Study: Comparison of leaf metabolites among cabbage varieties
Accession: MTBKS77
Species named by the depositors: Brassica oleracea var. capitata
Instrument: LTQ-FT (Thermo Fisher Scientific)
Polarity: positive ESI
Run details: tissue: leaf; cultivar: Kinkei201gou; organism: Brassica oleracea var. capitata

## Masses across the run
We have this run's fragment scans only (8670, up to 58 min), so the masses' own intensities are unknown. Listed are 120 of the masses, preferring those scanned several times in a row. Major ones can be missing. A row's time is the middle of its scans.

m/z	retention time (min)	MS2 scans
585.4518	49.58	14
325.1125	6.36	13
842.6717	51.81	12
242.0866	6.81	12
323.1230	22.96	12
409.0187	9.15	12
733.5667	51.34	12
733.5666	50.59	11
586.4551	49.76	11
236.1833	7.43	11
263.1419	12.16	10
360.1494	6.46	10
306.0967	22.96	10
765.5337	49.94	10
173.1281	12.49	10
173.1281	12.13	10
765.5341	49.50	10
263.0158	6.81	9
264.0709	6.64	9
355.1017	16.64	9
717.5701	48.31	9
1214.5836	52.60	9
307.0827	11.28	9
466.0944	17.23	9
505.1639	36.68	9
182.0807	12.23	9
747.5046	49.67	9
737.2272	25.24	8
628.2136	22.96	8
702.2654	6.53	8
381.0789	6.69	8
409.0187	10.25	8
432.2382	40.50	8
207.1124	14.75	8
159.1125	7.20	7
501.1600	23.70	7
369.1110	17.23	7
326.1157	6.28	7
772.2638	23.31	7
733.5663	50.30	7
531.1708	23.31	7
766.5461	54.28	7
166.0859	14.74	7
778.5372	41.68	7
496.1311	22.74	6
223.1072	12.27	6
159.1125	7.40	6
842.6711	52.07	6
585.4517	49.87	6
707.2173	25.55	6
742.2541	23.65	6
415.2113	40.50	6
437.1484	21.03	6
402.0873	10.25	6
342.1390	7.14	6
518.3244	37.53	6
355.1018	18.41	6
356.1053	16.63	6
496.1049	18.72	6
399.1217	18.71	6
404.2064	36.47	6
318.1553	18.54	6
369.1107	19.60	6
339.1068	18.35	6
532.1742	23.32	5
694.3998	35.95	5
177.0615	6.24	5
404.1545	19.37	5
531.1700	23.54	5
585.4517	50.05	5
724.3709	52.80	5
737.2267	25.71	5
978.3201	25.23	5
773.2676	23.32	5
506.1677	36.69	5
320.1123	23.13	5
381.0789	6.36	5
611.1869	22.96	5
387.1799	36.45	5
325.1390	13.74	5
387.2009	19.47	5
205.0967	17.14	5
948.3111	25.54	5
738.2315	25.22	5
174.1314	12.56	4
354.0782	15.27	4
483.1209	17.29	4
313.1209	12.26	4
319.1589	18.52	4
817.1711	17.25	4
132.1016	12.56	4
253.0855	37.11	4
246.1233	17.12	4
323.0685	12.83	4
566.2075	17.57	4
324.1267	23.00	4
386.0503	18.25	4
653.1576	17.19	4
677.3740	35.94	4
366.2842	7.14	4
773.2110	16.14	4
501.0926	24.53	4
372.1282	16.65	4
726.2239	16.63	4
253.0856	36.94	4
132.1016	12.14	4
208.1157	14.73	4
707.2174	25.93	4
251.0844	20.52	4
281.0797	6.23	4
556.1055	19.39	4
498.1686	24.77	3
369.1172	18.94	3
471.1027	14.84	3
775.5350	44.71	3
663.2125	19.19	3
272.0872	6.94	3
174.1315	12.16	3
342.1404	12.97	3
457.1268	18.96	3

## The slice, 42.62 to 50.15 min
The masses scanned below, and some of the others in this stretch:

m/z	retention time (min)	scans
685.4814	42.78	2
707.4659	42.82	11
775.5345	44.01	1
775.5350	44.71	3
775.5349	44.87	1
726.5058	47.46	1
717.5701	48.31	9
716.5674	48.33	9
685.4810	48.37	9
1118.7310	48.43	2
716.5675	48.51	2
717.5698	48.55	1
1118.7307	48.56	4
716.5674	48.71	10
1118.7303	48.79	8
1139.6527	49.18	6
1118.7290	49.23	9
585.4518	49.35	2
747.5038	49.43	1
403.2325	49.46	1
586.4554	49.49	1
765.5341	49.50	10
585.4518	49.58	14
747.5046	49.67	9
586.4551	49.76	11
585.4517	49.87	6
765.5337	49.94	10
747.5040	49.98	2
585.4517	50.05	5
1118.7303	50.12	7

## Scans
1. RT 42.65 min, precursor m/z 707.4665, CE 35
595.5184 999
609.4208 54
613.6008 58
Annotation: Best ion formula, uncertain: C38H69NaO8P+. Another ion of the same compound would help confirm this. Some main peaks are unassigned, so the spectrum may be mixed.

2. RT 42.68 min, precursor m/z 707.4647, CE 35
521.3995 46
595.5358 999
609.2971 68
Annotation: Best ion formula, uncertain: C38H69NaO8P+. Another ion of the same compound would help confirm this. Some main peaks are unassigned, so the spectrum may be mixed.

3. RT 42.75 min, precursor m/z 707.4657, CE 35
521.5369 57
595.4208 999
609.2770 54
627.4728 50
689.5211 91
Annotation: Best ion formula, uncertain: C38H69NaO8P+. Another ion of the same compound would help confirm this.

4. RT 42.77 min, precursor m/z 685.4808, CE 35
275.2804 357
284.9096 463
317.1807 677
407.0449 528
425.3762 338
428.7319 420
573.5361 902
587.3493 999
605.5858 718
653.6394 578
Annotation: Best ion formula, uncertain: C38H70O8P+. This scan alone may not settle the call. Some main peaks are unassigned, so the spectrum may be mixed.

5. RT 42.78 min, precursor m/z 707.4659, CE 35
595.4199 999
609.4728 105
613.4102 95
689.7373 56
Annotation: Best ion formula, uncertain: C38H69NaO8P+. Another ion of the same compound would help confirm this.

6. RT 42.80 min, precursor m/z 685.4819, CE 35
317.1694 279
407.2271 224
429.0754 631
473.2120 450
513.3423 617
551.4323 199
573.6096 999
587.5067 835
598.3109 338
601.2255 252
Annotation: Best ion formula, uncertain: C38H70O8P+. Some main peaks are unassigned, so the spectrum may be mixed.

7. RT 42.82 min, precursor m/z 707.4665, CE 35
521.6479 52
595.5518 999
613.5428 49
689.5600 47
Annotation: Best ion formula, uncertain: C38H69NaO8P+. Another ion of the same compound would help confirm this. Some main peaks are unassigned, so the spectrum may be mixed.

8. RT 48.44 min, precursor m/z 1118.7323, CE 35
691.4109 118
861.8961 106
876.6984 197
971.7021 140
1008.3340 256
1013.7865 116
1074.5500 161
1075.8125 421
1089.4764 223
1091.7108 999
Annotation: Best ion formula, uncertain: C60H96N9O11+. Another ion of the same compound would help confirm this.

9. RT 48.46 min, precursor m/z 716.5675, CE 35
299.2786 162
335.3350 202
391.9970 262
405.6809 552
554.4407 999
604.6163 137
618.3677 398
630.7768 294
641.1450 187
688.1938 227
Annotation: Best ion formula, uncertain: C40H78NO9+. This scan alone may not settle the call. Some main peaks are unassigned, so the spectrum may be mixed.

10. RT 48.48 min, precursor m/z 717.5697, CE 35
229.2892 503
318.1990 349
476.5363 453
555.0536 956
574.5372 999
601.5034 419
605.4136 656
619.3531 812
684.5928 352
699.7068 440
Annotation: Best ion formula, uncertain: C40H78NO9+. What was isolated is the M+1 isotope of that ion.

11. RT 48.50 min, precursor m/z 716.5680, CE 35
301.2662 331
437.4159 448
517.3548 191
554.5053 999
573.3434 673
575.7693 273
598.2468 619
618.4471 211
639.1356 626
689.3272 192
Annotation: Best ion formula, uncertain: C40H78NO9+. This scan alone may not settle the call. Some main peaks are unassigned, so the spectrum may be mixed.

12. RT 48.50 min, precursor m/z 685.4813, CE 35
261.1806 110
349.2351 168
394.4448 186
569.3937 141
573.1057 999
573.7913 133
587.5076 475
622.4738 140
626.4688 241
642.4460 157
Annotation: Best ion formula, uncertain: C38H70O8P+. Some main peaks are unassigned, so the spectrum may be mixed.

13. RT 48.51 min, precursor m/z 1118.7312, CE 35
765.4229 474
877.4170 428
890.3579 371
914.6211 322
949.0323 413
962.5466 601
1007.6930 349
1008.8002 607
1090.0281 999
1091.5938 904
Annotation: Best ion formula, uncertain: C60H96N9O11+. Another ion of the same compound would help confirm this. Some main peaks are unassigned, so the spectrum may be mixed.

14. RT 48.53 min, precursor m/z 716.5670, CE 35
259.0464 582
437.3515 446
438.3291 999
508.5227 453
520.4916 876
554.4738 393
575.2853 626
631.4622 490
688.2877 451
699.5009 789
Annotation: Best ion formula, uncertain: C40H78NO9+. This scan alone may not settle the call. Some main peaks are unassigned, so the spectrum may be mixed.

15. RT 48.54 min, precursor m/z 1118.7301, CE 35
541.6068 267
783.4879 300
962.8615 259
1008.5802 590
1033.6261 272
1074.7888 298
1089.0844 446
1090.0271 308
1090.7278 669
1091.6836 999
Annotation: Best ion formula, uncertain: C60H96N9O11+. Another ion of the same compound would help confirm this. Some main peaks are unassigned, so the spectrum may be mixed.

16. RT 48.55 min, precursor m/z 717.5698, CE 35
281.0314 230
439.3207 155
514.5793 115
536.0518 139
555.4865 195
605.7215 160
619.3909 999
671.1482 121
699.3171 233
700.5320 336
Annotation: Best ion formula, uncertain: C40H78NO9+. What was isolated is the M+1 isotope of that ion.

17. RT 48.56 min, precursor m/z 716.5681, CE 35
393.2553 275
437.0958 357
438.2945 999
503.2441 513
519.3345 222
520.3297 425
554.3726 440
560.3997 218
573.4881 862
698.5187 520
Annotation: Best ion formula, uncertain: C40H78NO9+. This scan alone may not settle the call. Some main peaks are unassigned, so the spectrum may be mixed.

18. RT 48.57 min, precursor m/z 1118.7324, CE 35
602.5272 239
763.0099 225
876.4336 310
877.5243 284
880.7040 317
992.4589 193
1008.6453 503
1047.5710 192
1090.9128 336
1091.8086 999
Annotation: Best ion formula, uncertain: C60H96N9O11+. Another ion of the same compound would help confirm this. Some main peaks are unassigned, so the spectrum may be mixed.

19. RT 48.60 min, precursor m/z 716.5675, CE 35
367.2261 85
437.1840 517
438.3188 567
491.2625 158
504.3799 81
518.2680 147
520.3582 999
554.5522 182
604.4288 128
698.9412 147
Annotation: Best ion formula, uncertain: C40H78NO9+. This scan alone may not settle the call. Confidence 0.69.
Fragment ions:
  m/z 554.5522 C35H72NO3+
  m/z 367.2261 C24H31O3+

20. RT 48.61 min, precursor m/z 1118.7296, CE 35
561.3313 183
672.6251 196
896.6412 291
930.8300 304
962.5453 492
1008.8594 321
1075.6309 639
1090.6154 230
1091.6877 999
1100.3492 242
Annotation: Best ion formula, uncertain: C60H96N9O11+. Another ion of the same compound would help confirm this. Some main peaks are unassigned, so the spectrum may be mixed.

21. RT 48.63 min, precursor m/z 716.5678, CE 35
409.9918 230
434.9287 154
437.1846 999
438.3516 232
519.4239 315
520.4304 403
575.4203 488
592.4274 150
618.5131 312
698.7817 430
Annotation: Best ion formula, uncertain: C40H78NO9+. This scan alone may not settle the call. Some main peaks are unassigned, so the spectrum may be mixed.

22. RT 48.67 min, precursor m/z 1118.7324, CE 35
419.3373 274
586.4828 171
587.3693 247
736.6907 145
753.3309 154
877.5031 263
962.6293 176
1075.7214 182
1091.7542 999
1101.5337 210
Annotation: Best ion formula, uncertain: C60H96N9O11+. Another ion of the same compound would help confirm this. Some main peaks are unassigned, so the spectrum may be mixed.

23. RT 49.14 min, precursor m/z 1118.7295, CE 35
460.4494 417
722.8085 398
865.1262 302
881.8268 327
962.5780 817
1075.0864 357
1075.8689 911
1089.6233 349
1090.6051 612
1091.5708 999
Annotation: Best ion formula, uncertain: C60H96N9O11+. Another ion of the same compound would help confirm this. Some main peaks are unassigned, so the spectrum may be mixed.

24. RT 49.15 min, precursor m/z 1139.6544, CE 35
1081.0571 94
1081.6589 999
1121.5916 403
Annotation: [M+K]+ of C60H92N8O11; probably Aureobasidin A, CCC(C)C1NC(=O)C2CCCN2C(=O)C(Cc2ccccc2)N(C)C(=O)C(Cc2ccccc2)NC(=O)C(C(C)C)N(C)C(=O)C(C(C)CC)OC(=O)C(C(C)(C)O)N(C)C(=O)C(CC(C)C)NC(=O)C(C(C)C)N(C)C1=O or a near isomer. Another ion of the same compound would help confirm this. Confidence 0.73.

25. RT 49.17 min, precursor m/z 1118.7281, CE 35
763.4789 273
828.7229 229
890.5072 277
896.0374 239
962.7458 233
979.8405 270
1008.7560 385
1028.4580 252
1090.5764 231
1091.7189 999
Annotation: Best ion formula, uncertain: C60H96N9O11+. Another ion of the same compound would help confirm this. Some main peaks are unassigned, so the spectrum may be mixed.

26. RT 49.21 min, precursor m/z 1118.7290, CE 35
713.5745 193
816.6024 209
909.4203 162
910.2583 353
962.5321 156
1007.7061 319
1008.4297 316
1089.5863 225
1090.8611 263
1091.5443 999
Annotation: Best ion formula, uncertain: C60H96N9O11+. Another ion of the same compound would help confirm this. Some main peaks are unassigned, so the spectrum may be mixed.

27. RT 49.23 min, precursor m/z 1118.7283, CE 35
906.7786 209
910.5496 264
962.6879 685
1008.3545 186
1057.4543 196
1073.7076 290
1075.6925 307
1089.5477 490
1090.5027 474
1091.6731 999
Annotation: Best ion formula, uncertain: C60H96N9O11+. Another ion of the same compound would help confirm this. Some main peaks are unassigned, so the spectrum may be mixed.

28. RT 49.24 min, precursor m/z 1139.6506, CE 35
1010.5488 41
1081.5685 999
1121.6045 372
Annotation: [M+K]+ of C60H92N8O11; probably Aureobasidin A, CCC(C)C1NC(=O)C2CCCN2C(=O)C(Cc2ccccc2)N(C)C(=O)C(Cc2ccccc2)NC(=O)C(C(C)C)N(C)C(=O)C(C(C)CC)OC(=O)C(C(C)(C)O)N(C)C(=O)C(CC(C)C)NC(=O)C(C(C)C)N(C)C1=O or a near isomer. Another ion of the same compound would help confirm this. Confidence 0.76.
Fragment ions:
  m/z 1081.5685 C56H82KN8O11+ loss of C4H10

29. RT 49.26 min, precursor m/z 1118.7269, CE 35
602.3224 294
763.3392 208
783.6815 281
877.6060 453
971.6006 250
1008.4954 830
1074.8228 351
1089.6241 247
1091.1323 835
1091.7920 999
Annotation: Best ion formula, uncertain: C60H96N9O11+. Another ion of the same compound would help confirm this. Some main peaks are unassigned, so the spectrum may be mixed.

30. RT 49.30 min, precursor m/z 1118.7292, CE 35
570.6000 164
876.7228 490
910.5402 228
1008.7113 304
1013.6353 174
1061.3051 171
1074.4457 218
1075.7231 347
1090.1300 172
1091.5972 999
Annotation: Best ion formula, uncertain: C60H96N9O11+. Another ion of the same compound would help confirm this. Some main peaks are unassigned, so the spectrum may be mixed.

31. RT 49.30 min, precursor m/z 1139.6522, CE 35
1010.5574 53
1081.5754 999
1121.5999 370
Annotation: [M+K]+ of C60H92N8O11; probably Aureobasidin A, CCC(C)C1NC(=O)C2CCCN2C(=O)C(Cc2ccccc2)N(C)C(=O)C(Cc2ccccc2)NC(=O)C(C(C)C)N(C)C(=O)C(C(C)CC)OC(=O)C(C(C)(C)O)N(C)C(=O)C(CC(C)C)NC(=O)C(C(C)C)N(C)C1=O or a near isomer. Another ion of the same compound would help confirm this. Confidence 0.77.
Fragment ions:
  m/z 1081.5754 C56H82KN8O11+ loss of C4H10

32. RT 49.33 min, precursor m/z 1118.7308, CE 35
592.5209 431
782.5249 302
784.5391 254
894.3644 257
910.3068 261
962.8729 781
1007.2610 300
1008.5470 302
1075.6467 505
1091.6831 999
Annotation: Best ion formula, uncertain: C60H96N9O11+. Another ion of the same compound would help confirm this. Some main peaks are unassigned, so the spectrum may be mixed.

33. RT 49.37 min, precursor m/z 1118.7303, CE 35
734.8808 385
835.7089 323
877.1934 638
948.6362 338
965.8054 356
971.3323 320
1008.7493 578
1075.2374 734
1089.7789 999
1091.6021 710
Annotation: Best ion formula, uncertain: C60H96N9O11+. Another ion of the same compound would help confirm this. Some main peaks are unassigned, so the spectrum may be mixed.

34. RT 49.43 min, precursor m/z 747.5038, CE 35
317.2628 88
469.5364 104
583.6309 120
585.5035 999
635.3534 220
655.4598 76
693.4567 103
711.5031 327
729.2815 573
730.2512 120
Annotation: Best ion formula, uncertain: C43H71O10+.

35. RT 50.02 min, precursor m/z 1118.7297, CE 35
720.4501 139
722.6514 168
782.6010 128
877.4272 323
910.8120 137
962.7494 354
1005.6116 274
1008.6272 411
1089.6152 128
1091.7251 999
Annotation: Best ion formula, uncertain: C60H96N9O11+. Another ion of the same compound would help confirm this.

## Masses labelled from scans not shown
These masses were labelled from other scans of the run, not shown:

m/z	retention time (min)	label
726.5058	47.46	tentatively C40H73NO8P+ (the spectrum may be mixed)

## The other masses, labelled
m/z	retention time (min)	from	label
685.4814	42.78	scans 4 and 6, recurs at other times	tentatively C38H70O8P+ (the spectrum may be mixed) (perhaps background, or a peak's tail)
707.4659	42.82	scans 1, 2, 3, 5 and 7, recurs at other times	tentatively C38H69NaO8P+ (the spectrum may be mixed) (perhaps background, or a peak's tail)
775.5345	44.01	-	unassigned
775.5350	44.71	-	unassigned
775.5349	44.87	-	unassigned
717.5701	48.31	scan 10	perhaps an isotope peak of C40H78NO9+
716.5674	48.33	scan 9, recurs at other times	tentatively C40H78NO9+ (the spectrum may be mixed) (perhaps background, or a peak's tail)
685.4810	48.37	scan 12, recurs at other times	tentatively C38H70O8P+ (the spectrum may be mixed) (perhaps background, or a peak's tail)
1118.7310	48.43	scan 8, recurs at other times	tentatively C60H96N9O11+ (perhaps background, or a peak's tail)
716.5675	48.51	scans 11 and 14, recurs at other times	tentatively C40H78NO9+ (the spectrum may be mixed) (perhaps background, or a peak's tail)
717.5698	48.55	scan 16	perhaps an isotope peak of C40H78NO9+
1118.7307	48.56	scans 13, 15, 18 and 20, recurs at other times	tentatively C60H96N9O11+ (the spectrum may be mixed) (perhaps background, or a peak's tail)
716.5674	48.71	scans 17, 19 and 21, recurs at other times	tentatively C40H78NO9+ (the spectrum may be mixed) (perhaps background, or a peak's tail)
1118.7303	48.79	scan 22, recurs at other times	tentatively C60H96N9O11+ (the spectrum may be mixed) (perhaps background, or a peak's tail)
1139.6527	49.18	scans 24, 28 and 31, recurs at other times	likely Aureobasidin A or an isomer, C60H92N8O11 [M+K]+ (perhaps background, or a peak's tail)
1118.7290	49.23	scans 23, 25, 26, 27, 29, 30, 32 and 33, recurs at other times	tentatively C60H96N9O11+ (the spectrum may be mixed) (perhaps background, or a peak's tail)
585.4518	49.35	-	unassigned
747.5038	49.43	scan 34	tentatively C43H71O10+
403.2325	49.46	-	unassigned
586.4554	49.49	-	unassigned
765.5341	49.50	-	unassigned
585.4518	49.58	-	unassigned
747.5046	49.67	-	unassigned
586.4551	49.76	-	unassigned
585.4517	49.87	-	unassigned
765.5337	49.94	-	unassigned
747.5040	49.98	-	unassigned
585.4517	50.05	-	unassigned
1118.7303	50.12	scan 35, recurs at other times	tentatively C60H96N9O11+ (perhaps background, or a peak's tail)